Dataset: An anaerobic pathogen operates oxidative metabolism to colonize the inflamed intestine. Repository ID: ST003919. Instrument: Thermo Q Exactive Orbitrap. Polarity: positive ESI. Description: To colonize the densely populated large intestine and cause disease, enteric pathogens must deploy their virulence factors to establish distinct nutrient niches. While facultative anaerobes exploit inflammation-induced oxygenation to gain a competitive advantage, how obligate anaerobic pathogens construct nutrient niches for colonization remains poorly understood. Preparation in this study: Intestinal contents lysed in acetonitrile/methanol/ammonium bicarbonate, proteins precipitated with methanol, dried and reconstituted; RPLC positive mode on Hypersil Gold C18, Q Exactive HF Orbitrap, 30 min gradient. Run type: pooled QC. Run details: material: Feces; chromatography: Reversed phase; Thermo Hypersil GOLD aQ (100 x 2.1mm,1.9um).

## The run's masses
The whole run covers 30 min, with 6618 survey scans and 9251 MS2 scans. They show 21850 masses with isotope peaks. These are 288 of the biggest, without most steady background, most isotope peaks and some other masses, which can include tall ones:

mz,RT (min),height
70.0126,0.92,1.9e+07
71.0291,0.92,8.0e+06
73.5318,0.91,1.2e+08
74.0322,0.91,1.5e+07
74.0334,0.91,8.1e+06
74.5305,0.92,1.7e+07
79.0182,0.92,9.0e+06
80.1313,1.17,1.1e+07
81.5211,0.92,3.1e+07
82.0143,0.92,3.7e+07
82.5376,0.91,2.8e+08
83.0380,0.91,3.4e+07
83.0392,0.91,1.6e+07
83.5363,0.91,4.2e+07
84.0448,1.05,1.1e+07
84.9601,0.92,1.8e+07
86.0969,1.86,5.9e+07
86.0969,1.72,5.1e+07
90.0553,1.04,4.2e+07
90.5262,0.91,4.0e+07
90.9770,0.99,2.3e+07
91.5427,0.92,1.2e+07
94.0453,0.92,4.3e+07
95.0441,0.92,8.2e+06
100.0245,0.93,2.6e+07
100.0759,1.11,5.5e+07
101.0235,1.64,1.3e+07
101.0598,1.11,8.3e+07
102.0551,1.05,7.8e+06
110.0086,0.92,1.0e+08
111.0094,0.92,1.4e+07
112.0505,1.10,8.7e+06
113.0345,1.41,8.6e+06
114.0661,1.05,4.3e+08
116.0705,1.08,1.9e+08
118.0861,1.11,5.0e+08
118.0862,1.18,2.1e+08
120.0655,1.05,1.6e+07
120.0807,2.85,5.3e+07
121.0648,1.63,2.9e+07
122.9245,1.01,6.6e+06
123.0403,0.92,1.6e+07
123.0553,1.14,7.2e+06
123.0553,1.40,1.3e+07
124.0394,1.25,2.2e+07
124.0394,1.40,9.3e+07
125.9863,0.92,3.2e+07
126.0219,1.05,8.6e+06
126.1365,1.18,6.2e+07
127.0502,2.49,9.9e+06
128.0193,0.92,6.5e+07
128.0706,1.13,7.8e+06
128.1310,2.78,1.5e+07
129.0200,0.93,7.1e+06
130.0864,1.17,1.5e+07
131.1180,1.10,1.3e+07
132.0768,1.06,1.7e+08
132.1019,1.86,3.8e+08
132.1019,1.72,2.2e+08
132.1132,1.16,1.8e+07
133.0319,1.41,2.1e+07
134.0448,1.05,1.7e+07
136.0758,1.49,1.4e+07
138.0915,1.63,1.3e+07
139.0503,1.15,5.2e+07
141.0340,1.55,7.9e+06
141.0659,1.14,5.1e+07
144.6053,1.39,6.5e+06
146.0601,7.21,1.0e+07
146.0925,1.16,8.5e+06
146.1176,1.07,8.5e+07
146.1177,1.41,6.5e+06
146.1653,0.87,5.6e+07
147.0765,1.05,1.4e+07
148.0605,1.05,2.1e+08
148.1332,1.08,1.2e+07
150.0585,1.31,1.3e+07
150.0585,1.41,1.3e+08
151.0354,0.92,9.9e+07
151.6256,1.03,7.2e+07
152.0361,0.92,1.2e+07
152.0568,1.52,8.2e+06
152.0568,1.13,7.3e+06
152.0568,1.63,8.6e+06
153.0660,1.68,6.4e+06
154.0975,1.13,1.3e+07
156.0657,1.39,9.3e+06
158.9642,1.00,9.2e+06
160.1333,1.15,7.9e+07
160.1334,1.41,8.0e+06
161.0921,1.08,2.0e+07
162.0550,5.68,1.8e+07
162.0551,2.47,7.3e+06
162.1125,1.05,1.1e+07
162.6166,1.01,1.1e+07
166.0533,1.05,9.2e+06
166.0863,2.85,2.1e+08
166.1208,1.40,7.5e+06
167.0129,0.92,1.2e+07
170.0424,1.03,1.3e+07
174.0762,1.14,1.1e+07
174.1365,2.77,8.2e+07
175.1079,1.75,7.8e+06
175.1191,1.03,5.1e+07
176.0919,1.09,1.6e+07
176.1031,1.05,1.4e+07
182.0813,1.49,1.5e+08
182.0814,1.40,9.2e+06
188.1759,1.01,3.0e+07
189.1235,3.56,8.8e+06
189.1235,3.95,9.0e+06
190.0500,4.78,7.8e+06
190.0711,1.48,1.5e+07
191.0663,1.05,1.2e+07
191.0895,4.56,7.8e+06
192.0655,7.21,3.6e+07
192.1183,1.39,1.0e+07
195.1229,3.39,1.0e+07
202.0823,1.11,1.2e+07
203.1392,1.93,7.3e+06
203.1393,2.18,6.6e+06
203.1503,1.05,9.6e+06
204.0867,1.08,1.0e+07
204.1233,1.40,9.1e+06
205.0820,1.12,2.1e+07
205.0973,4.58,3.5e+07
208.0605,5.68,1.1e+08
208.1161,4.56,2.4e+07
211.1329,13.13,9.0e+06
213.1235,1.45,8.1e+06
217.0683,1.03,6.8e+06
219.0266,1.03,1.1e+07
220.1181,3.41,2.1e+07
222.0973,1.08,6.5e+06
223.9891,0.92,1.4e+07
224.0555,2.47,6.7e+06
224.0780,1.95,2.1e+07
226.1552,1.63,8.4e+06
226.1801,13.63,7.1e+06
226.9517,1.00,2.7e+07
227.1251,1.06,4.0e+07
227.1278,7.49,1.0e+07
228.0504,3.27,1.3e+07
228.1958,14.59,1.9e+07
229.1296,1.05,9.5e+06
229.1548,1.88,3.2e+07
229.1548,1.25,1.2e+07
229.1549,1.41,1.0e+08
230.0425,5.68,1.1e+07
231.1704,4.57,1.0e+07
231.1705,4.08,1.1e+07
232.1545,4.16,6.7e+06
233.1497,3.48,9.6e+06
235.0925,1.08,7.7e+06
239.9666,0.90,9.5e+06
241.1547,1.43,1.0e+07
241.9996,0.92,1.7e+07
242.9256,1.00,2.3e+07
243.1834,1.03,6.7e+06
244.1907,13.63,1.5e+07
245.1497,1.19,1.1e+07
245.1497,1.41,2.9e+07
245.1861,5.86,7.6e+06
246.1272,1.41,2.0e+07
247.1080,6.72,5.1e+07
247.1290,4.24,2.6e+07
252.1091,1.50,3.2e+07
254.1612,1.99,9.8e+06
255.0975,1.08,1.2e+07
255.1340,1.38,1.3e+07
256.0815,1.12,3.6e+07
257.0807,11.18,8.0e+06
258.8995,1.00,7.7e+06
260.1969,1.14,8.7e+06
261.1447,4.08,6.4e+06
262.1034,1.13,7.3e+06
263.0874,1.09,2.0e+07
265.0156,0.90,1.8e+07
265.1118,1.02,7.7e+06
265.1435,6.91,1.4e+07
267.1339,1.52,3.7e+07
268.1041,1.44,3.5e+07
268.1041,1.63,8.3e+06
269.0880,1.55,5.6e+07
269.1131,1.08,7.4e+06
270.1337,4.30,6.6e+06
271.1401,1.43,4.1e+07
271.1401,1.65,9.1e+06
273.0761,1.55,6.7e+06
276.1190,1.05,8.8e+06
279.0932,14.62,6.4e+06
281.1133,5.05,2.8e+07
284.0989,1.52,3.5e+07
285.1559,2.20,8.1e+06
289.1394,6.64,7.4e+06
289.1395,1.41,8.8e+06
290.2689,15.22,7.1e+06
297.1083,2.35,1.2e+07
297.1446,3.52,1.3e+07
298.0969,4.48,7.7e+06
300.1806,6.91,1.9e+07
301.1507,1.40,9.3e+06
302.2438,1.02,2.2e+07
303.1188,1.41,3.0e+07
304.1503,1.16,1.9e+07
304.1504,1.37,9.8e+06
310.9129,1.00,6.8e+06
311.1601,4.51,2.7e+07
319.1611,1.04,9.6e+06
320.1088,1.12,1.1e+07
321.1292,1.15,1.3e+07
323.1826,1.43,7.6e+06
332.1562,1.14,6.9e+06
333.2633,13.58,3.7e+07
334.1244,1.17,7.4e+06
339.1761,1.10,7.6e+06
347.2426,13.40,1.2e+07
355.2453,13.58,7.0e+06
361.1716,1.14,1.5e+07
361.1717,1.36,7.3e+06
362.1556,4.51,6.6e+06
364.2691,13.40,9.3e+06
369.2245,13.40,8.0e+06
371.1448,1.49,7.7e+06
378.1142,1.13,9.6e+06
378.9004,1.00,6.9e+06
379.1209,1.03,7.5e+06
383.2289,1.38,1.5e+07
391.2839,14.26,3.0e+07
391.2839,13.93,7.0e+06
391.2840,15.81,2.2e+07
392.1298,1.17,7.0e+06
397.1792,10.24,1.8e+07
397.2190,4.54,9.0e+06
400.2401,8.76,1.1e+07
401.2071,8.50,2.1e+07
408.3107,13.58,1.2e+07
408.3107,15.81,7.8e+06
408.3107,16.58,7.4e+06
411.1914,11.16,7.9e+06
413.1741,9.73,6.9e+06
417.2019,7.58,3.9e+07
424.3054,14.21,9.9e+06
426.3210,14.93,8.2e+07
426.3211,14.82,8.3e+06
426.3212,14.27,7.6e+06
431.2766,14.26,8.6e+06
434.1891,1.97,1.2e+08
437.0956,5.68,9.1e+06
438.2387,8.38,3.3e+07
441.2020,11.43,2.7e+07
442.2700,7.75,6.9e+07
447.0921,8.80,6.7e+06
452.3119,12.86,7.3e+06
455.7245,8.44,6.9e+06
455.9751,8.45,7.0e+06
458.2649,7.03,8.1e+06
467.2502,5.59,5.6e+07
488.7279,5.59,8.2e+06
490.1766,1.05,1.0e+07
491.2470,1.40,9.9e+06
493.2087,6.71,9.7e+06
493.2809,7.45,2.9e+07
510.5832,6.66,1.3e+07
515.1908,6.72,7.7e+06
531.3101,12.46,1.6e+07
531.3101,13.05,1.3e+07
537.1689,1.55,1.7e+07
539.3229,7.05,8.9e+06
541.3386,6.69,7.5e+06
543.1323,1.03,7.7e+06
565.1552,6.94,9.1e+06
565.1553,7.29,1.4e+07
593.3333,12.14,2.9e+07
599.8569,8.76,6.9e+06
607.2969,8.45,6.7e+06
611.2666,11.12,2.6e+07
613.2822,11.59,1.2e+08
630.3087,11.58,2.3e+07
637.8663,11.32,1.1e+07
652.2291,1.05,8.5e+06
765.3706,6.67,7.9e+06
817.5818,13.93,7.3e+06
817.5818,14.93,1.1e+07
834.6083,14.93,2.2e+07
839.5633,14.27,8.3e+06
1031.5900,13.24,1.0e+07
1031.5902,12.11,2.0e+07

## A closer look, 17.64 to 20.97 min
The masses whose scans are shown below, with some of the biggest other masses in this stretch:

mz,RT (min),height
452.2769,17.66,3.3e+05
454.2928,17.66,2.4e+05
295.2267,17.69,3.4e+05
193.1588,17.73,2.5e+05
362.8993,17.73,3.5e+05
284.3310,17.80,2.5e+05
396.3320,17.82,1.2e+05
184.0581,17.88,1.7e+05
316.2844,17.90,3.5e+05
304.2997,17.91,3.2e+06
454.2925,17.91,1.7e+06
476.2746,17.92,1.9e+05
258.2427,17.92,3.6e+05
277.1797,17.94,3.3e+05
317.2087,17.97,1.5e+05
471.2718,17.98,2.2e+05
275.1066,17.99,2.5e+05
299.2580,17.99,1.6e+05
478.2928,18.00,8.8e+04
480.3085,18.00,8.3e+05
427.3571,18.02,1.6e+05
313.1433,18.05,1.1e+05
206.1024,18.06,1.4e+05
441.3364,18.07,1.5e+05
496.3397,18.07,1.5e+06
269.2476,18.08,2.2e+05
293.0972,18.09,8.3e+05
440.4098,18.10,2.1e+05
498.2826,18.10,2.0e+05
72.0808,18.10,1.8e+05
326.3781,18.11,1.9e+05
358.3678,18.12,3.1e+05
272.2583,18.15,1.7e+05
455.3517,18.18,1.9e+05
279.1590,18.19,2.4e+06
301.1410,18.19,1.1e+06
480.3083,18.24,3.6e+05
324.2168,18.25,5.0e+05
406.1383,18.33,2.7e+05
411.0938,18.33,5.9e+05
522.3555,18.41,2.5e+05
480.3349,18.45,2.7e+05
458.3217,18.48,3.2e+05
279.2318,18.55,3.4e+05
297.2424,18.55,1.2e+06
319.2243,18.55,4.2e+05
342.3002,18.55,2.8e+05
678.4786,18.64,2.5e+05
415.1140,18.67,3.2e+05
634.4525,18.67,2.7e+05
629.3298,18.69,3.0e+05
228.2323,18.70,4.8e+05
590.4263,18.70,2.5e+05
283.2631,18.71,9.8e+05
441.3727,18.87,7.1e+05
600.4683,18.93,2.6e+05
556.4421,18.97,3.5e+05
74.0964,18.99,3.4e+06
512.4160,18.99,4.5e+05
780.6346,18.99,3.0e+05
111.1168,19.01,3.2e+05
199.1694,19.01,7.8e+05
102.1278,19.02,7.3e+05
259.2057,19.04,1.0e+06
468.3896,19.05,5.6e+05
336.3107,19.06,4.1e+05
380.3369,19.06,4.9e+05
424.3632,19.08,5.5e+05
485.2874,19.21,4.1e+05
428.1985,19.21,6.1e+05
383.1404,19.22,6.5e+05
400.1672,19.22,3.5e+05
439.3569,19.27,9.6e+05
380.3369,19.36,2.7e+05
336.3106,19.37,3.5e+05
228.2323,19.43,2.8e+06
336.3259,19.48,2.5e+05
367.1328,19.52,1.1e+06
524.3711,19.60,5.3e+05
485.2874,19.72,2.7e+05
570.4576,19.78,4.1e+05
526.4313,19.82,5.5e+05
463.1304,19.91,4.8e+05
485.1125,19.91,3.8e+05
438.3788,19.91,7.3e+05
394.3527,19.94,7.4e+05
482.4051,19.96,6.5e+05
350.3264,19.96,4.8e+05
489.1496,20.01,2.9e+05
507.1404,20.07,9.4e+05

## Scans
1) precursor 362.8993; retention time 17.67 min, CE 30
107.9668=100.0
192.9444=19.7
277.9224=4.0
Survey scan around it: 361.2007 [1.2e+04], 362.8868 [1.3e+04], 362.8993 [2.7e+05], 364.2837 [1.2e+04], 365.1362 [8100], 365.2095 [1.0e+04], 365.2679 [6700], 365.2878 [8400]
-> Likely salt cluster ion: N4O12Na5+. Confidence 0.97.

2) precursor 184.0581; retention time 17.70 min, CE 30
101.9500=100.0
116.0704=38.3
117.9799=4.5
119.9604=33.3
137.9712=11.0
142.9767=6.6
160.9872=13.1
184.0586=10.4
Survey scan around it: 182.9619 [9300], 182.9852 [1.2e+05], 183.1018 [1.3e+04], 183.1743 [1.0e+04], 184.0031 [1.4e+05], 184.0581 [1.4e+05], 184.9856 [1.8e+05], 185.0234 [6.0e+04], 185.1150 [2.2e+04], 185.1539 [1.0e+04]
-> Reads as inorganic or metal-containing ion. Confidence 0.80. The spectrum may be mixed.

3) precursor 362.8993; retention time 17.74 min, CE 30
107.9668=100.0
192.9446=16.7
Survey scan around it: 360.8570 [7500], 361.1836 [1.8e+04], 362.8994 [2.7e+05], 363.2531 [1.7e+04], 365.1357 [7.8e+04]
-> Likely salt cluster ion: N4O12Na5+. Confidence 0.97.

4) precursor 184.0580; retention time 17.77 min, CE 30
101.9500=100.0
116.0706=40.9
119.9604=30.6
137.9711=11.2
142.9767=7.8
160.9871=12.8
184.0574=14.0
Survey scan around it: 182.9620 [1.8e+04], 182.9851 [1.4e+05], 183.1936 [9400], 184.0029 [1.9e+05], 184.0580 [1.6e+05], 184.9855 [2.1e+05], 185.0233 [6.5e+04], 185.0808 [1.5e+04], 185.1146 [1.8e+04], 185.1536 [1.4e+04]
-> Reads as inorganic or metal-containing ion. Confidence 0.80. The spectrum may be mixed.

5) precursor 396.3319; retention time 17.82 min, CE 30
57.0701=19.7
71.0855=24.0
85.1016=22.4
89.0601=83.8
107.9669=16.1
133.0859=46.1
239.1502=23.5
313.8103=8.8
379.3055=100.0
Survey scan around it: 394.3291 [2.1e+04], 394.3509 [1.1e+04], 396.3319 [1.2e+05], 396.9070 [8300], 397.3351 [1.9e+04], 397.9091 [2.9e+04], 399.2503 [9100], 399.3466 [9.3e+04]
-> Mass differences fit NH3 to 379.3055. Assigned product ions: 379.3055 C20H43O6+, 133.0859 C6H13O3+, 89.0601 C4H9O2+, 85.1016 C6H13+, 71.0855 C5H11+, 57.0701 C4H9+. [M+NH4]+ of C20H42O6; a weak lead is 2-[2-[2-[2-(2-decoxyethoxy)ethoxy]ethoxy]ethoxy]ethanol, CCCCCCCCCCOCCOCCOCCOCCOCCO or something close to it. Confidence 0.50. Class: Organooxygen compounds.

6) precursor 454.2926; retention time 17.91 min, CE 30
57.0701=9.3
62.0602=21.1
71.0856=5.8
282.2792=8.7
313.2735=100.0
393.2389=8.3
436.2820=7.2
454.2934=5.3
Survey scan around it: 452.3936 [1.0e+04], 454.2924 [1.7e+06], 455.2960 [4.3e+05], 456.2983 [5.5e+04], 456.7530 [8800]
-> Fragments are those of a lysophosphatidylethanolamine. Mass fits LPE 16:0, C21H44NO7P, as [M+H]+.

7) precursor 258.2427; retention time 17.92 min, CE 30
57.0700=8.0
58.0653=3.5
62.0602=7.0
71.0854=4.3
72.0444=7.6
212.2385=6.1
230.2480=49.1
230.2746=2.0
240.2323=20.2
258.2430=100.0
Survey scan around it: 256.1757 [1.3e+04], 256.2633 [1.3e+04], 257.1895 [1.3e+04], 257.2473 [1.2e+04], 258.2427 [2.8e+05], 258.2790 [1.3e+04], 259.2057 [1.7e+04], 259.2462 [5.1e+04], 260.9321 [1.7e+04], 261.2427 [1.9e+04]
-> Ion C15H32NO2+, likely [M+H]+ of C15H31NO2; structure open. Confidence 0.93. Class: Carboxylic acids and derivatives.
Candidates for C15H31NO2 [M+H]+, with the chance of each: 20% CCCCCCCCCCCCN(C=O)CCO (in silico); 80% none of these

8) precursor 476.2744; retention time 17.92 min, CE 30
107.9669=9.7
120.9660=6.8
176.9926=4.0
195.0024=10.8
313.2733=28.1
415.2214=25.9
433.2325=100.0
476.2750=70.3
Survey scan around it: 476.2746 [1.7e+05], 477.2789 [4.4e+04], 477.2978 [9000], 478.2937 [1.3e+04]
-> Elutes with scan 6, and together they fit one molecule, C21H44NO7P, as [M+H]+ there and [M+Na]+ here. Assigned ions: 433.2325 C19H39NaO7P+, 313.2733 C19H37O3+. C21H44NO7P, seen as [M+Na]+: LPE 16:0. Branching and the place of the chain on the backbone are not determined. (lysophosphatidylethanolamine)

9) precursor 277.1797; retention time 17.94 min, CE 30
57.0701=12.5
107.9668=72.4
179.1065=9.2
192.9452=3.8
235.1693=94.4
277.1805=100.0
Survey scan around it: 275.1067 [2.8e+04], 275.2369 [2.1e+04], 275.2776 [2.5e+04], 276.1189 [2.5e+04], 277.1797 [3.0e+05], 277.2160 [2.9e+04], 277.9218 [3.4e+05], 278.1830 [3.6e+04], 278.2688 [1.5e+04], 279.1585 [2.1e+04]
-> Mass differences fit C2H2O to 235.1693. Best ion formula, uncertain: C17H25O3+. Confidence 0.60.
Candidates for C17H24O3 [M+H]+, with the chance of each: 32% (2,6-ditert-butyl-4-formylphenyl) acetate, CC(=O)Oc1c(C(C)(C)C)cc(C=O)cc1C(C)(C)C; 68% none of these

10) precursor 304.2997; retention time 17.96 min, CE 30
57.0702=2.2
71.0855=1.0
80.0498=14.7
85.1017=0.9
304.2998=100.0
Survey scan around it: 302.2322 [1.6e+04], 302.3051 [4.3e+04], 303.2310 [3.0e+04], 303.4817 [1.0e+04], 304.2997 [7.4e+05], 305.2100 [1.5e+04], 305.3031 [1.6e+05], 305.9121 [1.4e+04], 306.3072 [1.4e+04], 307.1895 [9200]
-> Composition C21H38N+; not identified further. Confidence 1.00. Class: Pyridines and derivatives.

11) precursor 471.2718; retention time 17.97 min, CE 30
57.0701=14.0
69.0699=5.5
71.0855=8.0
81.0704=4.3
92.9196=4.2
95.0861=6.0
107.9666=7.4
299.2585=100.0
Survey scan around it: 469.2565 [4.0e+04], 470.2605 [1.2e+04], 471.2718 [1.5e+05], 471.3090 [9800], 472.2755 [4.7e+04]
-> Assigned product ions: 299.2585 C18H35O3+, 57.0701 C4H9+. Likely the lipid LPG 15:0 (C21H43O9P, [M+H]+). Confidence 0.79.

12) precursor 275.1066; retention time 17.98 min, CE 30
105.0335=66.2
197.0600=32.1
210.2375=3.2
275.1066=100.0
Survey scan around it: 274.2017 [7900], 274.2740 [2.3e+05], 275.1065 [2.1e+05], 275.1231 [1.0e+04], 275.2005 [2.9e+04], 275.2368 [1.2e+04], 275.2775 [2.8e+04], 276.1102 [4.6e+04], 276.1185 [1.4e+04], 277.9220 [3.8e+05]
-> Mass differences fit C6H6 to 197.0600. Fragment formulas: 197.0600 C13H9O2+, 105.0335 C7H5O+. Best ion formula, uncertain: C19H15O2+. Confidence 0.88. Class: Benzene and substituted derivatives.

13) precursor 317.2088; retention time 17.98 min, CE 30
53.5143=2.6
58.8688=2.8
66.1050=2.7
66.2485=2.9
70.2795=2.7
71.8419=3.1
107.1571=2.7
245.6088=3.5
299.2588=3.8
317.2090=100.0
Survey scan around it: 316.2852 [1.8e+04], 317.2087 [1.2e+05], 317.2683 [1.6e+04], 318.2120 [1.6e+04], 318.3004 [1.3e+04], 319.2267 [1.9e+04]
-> Composition C18H30NaO3+; not identified further. This ion alone may not settle the call.

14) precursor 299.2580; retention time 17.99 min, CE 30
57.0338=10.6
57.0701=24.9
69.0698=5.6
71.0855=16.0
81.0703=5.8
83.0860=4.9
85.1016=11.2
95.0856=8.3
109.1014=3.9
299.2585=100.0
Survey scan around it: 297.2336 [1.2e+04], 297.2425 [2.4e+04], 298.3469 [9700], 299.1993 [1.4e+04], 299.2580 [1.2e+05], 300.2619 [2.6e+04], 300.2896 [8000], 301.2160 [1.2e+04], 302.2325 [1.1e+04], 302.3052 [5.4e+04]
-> Appears at about the same time as scan 11, which has this ion among its fragments, so it may be a piece formed before the scan. Going by this scan only: Fragment formulas: 85.1016 C6H13+, 71.0855 C5H11+, 57.0701 C4H9+, 57.0338 C3H5O+. Composition C18H35O3+; not identified further. Confidence 1.00. Class: Glycerolipids.

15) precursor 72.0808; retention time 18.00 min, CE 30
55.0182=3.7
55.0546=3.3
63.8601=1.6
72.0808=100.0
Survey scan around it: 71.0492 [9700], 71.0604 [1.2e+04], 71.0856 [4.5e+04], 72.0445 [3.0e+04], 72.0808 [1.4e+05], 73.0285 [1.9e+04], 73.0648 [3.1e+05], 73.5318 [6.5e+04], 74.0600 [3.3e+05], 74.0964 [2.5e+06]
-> Mass differences fit NH3 to 55.0546. Composition C4H10N+; not identified further. A better scan would help confirm this.

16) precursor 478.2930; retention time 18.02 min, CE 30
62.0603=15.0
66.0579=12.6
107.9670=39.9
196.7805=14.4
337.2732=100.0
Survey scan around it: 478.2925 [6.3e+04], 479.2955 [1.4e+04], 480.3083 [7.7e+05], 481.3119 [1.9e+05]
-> Level 3: LPE 18:2 | C23H44NO7P | [M+H]+.

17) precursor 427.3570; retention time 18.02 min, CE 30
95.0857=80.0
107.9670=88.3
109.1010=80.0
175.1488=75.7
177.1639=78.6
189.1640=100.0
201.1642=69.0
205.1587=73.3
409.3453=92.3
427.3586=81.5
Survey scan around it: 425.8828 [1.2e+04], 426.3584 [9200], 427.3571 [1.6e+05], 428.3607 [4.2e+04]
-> Composition C29H47O2+; not identified further. Confidence 1.00.

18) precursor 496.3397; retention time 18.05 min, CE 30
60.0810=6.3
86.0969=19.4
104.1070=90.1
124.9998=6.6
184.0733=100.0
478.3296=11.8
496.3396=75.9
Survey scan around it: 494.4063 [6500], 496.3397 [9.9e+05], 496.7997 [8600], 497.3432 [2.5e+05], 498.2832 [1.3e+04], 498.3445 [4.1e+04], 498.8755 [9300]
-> LPC 16:0, C24H50NO7P, [M+H]+; lysophosphatidylcholine by its class-specific fragments. Branching and the place of the chain on the backbone are not determined.

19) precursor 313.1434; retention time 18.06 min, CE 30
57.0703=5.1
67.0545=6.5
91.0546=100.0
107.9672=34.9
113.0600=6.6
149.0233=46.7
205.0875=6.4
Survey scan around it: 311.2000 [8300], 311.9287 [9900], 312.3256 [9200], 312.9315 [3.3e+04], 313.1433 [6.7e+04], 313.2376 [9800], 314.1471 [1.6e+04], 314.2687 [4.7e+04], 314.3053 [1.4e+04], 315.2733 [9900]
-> Assigned product ions: 149.0233 C8H5O3+, 113.0600 C6H9O2+, 91.0546 C7H7+. Benzyl butyl phthalate, CCCCOC(=O)c1ccccc1C(=O)OCc1ccccc1 or a close isomer (C19H20O4, [M+H]+). Confidence 0.91. Class: Benzene and substituted derivatives.

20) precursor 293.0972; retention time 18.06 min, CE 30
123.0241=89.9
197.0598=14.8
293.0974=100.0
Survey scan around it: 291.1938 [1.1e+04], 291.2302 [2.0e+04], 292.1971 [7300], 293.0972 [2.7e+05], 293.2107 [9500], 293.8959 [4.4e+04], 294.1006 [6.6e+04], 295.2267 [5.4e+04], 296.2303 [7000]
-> Ion C19H14FO2+, likely [M+H]+ of C19H13FO2; structure open. Confidence 0.98. Class: Benzene and substituted derivatives.
Candidates for C19H13FO2 [M+H]+, with the chance of each: 14% (2-fluorophenyl)-(4-phenoxyphenyl)methanone, O=C(c1ccc(Oc2ccccc2)cc1)c1ccccc1F; 6% (4-fluorophenyl)-(4-phenoxyphenyl)methanone, O=C(c1ccc(F)cc1)c1ccc(Oc2ccccc2)cc1; 80% none of these

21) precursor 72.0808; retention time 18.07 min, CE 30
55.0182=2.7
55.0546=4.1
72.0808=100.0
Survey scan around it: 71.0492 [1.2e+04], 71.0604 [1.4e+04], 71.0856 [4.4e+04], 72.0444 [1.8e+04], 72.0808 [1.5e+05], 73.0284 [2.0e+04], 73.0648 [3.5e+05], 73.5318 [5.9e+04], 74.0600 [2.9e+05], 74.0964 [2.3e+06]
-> Mass differences fit NH3 to 55.0546. Composition C4H10N+; not identified further. A better scan would help confirm this. Confidence 0.98.

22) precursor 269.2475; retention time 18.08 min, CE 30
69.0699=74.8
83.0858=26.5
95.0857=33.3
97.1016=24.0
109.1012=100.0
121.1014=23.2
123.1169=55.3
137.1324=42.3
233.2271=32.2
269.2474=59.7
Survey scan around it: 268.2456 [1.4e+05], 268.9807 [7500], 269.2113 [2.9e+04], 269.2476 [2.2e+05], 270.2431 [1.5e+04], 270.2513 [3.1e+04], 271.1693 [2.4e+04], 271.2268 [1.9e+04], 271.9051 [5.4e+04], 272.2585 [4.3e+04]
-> Ion C17H33O2+, likely [M+H]+ of C17H32O2; structure open. Confidence 0.85.
Candidates for C17H32O2 [M+H]+, with the chance of each: 16% CC(O)CC1C(C)(O)CCC2C(C)(C)CCCC21C; 84% none of these

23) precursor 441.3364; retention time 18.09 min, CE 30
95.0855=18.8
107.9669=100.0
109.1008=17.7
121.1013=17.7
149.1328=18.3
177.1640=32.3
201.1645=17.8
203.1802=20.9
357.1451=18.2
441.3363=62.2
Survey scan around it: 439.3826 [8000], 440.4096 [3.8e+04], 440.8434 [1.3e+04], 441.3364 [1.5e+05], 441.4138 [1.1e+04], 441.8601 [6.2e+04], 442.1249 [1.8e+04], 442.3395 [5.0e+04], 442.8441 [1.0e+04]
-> Assigned ions: 203.1802 C15H23+, 201.1645 C15H21+, 177.1640 C13H21+, 149.1328 C11H17+, 109.1008 C8H13+, 95.0855 C7H11+. Best ion formula, uncertain: C29H45O3+. Confidence 0.58.

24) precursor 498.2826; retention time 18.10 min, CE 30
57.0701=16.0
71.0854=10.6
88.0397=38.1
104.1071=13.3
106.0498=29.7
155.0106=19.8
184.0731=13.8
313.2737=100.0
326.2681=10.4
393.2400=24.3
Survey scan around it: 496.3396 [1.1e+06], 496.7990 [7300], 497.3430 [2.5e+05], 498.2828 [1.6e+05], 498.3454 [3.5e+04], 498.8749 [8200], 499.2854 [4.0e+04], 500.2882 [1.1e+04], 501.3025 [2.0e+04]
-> Assigned ions: 393.2400 C19H38O6P+, 313.2737 C19H37O3+, 106.0498 C3H8NO3+, 88.0397 C3H6NO2+. Tentatively the lipid LPS 16:0 (C22H44NO9P, [M+H]+). Confidence 0.59.

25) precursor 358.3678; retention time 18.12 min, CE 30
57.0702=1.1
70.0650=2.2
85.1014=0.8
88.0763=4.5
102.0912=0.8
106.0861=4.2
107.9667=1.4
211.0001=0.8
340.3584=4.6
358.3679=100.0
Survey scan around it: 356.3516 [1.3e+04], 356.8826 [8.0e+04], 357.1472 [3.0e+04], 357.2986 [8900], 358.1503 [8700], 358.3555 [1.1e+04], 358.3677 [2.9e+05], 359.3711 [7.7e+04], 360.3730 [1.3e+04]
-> Composition C22H48NO2+; not identified further. Confidence 1.00.

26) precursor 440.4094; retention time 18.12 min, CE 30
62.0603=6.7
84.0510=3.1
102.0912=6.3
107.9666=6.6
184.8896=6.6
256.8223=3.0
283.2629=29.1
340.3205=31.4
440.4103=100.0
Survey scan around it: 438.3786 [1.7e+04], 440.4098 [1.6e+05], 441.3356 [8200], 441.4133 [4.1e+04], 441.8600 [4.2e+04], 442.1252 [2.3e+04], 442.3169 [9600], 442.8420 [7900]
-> Peaks explained: 340.3205 C21H42NO2+, 283.2629 C18H35O2+, 102.0912 C5H12NO+, 62.0603 C2H8NO+. Ion C27H54NO3+, likely [M+H]+ of C27H53NO3; structure open. Confidence 0.94.
Candidates for C27H53NO3 [M+H]+, with the chance of each: 20% CCCCCCCCCCCCCCCC(=O)OCCN1C(C)(C)CC(O)CC1(C)C (in silico); 80% none of these

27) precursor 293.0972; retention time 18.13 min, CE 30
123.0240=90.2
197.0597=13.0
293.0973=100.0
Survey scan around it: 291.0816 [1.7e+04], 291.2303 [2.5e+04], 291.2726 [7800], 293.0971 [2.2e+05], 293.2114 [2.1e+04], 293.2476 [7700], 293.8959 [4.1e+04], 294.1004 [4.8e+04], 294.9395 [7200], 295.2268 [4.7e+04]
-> Peaks explained: 197.0597 C13H9O2+, 123.0240 C7H4FO+. Ion C19H14FO2+, likely [M+H]+ of C19H13FO2; structure open. Confidence 0.98. Class: Benzene and substituted derivatives.
Candidates for C19H13FO2 [M+H]+, with the chance of each: 14% (2-fluorophenyl)-(4-phenoxyphenyl)methanone, O=C(c1ccc(Oc2ccccc2)cc1)c1ccccc1F; 6% (4-fluorophenyl)-(4-phenoxyphenyl)methanone, O=C(c1ccc(F)cc1)c1ccc(Oc2ccccc2)cc1; 80% none of these

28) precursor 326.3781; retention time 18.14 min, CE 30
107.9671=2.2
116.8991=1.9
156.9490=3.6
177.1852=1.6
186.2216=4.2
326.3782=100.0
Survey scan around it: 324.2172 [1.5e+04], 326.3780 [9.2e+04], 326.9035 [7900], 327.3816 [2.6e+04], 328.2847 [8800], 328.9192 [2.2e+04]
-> [M]+ of C22H48N; a weak lead is Didecyl-dimethylammonium, CCCCCCCCCC[N+](C)(C)CCCCCCCCCC or something close to it.

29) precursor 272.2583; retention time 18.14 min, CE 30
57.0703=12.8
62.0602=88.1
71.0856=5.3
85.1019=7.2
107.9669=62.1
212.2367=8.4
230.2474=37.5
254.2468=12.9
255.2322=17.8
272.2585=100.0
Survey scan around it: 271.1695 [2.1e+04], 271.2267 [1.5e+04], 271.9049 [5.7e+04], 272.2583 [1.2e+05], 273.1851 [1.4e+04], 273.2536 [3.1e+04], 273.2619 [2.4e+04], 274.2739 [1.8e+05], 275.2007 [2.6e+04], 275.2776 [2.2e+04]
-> NAE 14:0, C16H33NO2, [M+H]+; N-acylethanolamine by its class-specific fragments.

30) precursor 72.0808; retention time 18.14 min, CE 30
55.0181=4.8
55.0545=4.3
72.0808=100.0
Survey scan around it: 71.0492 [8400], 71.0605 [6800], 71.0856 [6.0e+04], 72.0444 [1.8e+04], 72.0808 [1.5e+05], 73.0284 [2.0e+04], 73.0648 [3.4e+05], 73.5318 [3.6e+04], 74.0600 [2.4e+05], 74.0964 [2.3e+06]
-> Mass differences fit NH3 to 55.0545. Composition C4H10N+; not identified further. A better scan would help confirm this.

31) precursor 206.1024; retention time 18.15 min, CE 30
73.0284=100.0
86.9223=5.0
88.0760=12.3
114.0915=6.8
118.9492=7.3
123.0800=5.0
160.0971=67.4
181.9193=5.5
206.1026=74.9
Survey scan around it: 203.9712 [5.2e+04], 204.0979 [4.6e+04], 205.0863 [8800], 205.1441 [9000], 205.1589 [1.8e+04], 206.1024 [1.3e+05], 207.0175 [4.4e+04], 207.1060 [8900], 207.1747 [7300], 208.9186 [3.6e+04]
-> Ion C8H16NO5+, likely [M+H]+ of C8H15NO5; structure open. Confidence 0.88. Class: Carboxylic acids and derivatives.
Candidates for C8H15NO5 [M+H]+, with the chance of each: 12% O=COCCN(CCO)CCOC=O (in silico); 88% none of these

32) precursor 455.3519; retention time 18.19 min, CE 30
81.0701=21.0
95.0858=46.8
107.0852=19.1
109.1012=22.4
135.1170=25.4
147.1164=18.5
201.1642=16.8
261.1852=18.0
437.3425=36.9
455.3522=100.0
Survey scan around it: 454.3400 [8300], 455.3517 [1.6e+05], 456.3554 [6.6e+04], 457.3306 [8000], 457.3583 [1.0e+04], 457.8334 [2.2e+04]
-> Fragments: 437.3425 C30H45O2+, 135.1170 C10H15+, 109.1012 C8H13+, 107.0852 C8H11+, 95.0858 C7H11+, 81.0701 C6H9+. Composition C30H47O3+; not identified further. Confidence 1.00.

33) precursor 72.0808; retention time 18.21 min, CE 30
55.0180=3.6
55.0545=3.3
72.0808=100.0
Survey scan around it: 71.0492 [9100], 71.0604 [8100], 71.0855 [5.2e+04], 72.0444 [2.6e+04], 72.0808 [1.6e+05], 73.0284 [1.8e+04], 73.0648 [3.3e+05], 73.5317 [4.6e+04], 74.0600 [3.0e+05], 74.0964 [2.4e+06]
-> Mass differences fit NH3 to 55.0545. Composition C4H10N+; not identified further. A better scan would help confirm this.

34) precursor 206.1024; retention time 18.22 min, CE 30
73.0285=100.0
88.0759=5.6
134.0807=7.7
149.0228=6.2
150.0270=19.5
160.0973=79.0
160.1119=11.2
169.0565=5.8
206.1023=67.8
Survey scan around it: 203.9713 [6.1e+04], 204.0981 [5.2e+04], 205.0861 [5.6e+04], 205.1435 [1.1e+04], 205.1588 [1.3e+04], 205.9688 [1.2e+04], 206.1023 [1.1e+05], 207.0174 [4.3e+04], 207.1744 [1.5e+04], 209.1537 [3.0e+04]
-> Ion C8H16NO5+, likely [M+H]+ of C8H15NO5; structure open. Confidence 0.87.
Candidates for C8H15NO5 [M+H]+, with the chance of each: 12% O=COCCN(CCO)CCOC=O (in silico); 88% none of these

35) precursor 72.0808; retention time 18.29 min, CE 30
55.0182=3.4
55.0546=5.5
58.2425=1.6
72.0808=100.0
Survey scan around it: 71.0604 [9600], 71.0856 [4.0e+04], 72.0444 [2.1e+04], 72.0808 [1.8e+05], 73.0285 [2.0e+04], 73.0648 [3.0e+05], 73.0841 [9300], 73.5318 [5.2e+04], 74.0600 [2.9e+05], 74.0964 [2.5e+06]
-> Mass differences fit NH3 to 55.0546. Composition C4H10N+; not identified further. Confidence 1.00.

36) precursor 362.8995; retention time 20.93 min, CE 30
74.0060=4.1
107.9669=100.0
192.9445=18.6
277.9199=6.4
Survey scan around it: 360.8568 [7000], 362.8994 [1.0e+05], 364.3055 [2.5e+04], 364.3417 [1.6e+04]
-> Likely salt cluster ion: N4O12Na5+. Confidence 0.97.

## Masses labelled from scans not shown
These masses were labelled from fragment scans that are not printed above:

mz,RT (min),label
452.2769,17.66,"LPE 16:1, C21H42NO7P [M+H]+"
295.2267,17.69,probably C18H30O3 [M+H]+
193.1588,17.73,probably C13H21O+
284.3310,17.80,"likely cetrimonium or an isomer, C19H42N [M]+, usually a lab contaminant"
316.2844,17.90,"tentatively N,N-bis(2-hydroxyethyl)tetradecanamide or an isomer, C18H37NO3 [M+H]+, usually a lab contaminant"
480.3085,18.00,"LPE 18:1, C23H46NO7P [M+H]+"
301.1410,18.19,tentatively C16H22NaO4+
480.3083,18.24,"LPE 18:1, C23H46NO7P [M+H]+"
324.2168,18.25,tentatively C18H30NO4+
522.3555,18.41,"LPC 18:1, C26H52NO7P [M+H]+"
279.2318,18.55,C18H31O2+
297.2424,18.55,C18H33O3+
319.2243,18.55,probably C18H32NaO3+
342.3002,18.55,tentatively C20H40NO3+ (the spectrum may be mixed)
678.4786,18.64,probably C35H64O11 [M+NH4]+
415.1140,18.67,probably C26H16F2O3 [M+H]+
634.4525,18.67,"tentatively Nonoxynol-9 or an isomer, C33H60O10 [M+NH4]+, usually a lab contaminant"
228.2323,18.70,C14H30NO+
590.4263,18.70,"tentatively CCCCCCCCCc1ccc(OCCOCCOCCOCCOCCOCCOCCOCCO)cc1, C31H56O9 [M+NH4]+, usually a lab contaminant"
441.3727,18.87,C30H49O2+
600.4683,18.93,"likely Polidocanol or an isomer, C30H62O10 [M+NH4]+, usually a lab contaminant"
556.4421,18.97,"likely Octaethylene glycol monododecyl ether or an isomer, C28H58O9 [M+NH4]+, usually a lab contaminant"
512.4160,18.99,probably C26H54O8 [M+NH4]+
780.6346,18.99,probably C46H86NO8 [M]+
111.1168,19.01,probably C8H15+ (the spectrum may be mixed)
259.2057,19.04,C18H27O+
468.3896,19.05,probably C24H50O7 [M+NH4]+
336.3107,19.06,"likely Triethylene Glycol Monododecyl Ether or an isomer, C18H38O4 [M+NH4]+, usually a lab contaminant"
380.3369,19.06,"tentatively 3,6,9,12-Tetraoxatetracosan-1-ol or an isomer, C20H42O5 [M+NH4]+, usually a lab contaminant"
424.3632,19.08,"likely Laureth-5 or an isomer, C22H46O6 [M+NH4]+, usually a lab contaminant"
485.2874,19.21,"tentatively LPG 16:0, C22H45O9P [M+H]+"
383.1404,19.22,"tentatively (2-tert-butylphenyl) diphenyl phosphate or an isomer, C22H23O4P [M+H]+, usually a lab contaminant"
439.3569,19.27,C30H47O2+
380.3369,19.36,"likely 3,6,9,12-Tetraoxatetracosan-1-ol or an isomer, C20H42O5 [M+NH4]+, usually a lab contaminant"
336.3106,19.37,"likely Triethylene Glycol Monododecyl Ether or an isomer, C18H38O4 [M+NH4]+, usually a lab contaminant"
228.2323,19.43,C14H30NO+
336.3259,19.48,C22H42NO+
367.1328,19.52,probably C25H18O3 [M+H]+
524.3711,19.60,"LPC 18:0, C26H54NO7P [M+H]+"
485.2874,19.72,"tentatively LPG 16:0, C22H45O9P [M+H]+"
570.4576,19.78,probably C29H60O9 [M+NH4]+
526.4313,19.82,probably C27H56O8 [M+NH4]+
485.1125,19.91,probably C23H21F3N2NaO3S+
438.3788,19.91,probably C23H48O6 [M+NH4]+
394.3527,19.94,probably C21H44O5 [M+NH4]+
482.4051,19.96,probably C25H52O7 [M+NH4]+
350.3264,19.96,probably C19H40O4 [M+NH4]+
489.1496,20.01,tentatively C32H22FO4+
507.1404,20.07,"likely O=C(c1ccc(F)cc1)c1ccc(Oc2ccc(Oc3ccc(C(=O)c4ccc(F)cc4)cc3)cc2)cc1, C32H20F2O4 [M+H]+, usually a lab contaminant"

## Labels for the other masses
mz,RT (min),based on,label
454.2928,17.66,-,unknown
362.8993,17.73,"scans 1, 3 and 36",probably a salt cluster ion
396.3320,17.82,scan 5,"tentatively 2-[2-[2-[2-(2-decoxyethoxy)ethoxy]ethoxy]ethoxy]ethanol or an isomer, C20H42O6 [M+NH4]+, usually a lab contaminant"
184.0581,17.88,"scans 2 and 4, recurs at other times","probably an inorganic or metal-containing ion (perhaps background, or a peak's tail)"
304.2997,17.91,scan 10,C21H38N+
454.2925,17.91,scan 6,"LPE 16:0, C21H44NO7P [M+H]+"
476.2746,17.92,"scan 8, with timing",probably [M+Na]+ of the molecule that gives 454.2925 (LPE 16:0)
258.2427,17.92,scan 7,probably C15H31NO2 [M+H]+
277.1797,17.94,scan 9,tentatively C17H25O3+
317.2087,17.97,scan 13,probably C18H30NaO3+
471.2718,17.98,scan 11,"likely LPG 15:0, C21H43O9P [M+H]+"
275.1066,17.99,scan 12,tentatively C19H15O2+
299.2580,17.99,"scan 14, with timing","C18H35O3+, probably an in-source fragment of the molecule that gives 471.2718 (likely LPG 15:0)"
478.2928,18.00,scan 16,"LPE 18:2, C23H44NO7P [M+H]+"
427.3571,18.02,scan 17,C29H47O2+
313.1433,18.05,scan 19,"Benzyl butyl phthalate or an isomer, C19H20O4 [M+H]+, usually a lab contaminant"
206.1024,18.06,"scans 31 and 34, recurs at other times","probably C8H15NO5 [M+H]+ (perhaps background, or a peak's tail)"
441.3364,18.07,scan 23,tentatively C29H45O3+
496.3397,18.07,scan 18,"LPC 16:0, C24H50NO7P [M+H]+"
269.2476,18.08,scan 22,probably C17H32O2 [M+H]+
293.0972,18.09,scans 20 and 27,probably C19H13FO2 [M+H]+
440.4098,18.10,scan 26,probably C27H53NO3 [M+H]+
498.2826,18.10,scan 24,"tentatively LPS 16:0, C22H44NO9P [M+H]+"
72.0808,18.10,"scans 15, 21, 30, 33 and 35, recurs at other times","probably C4H10N+ (perhaps background, or a peak's tail)"
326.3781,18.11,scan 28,"tentatively Didecyl-dimethylammonium or an isomer, C22H48N [M]+, usually a lab contaminant"
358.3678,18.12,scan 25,C22H48NO2+
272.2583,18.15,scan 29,"NAE 14:0, C16H33NO2 [M+H]+"
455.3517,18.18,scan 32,C30H47O3+
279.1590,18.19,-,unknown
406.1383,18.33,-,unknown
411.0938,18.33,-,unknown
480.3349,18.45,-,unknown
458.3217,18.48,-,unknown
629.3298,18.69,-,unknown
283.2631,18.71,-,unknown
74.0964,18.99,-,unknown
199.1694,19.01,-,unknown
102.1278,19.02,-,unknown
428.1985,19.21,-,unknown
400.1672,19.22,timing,"probably [M+NH4]+ of the molecule that gives 383.1404 (tentatively (2-tert-butylphenyl) diphenyl phosphate or an isomer), usually a lab contaminant"
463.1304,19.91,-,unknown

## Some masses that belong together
- At 17.91 min, 2 masses probably come from one molecule, LPE 16:0 (C21H44NO7P): 454.2925 [M+H]+ and 476.2746 [M+Na]+.
- At 17.98 min, 2 masses probably come from one molecule, likely LPG 15:0 (C21H43O9P): 471.2718 [M+H]+ and 299.2580 fragment.
- At 19.22 min, 2 masses probably come from one molecule, tentatively (2-tert-butylphenyl) diphenyl phosphate or an isomer (C22H23O4P), usually a lab contaminant: 383.1404 [M+H]+ and 400.1672 [M+NH4]+.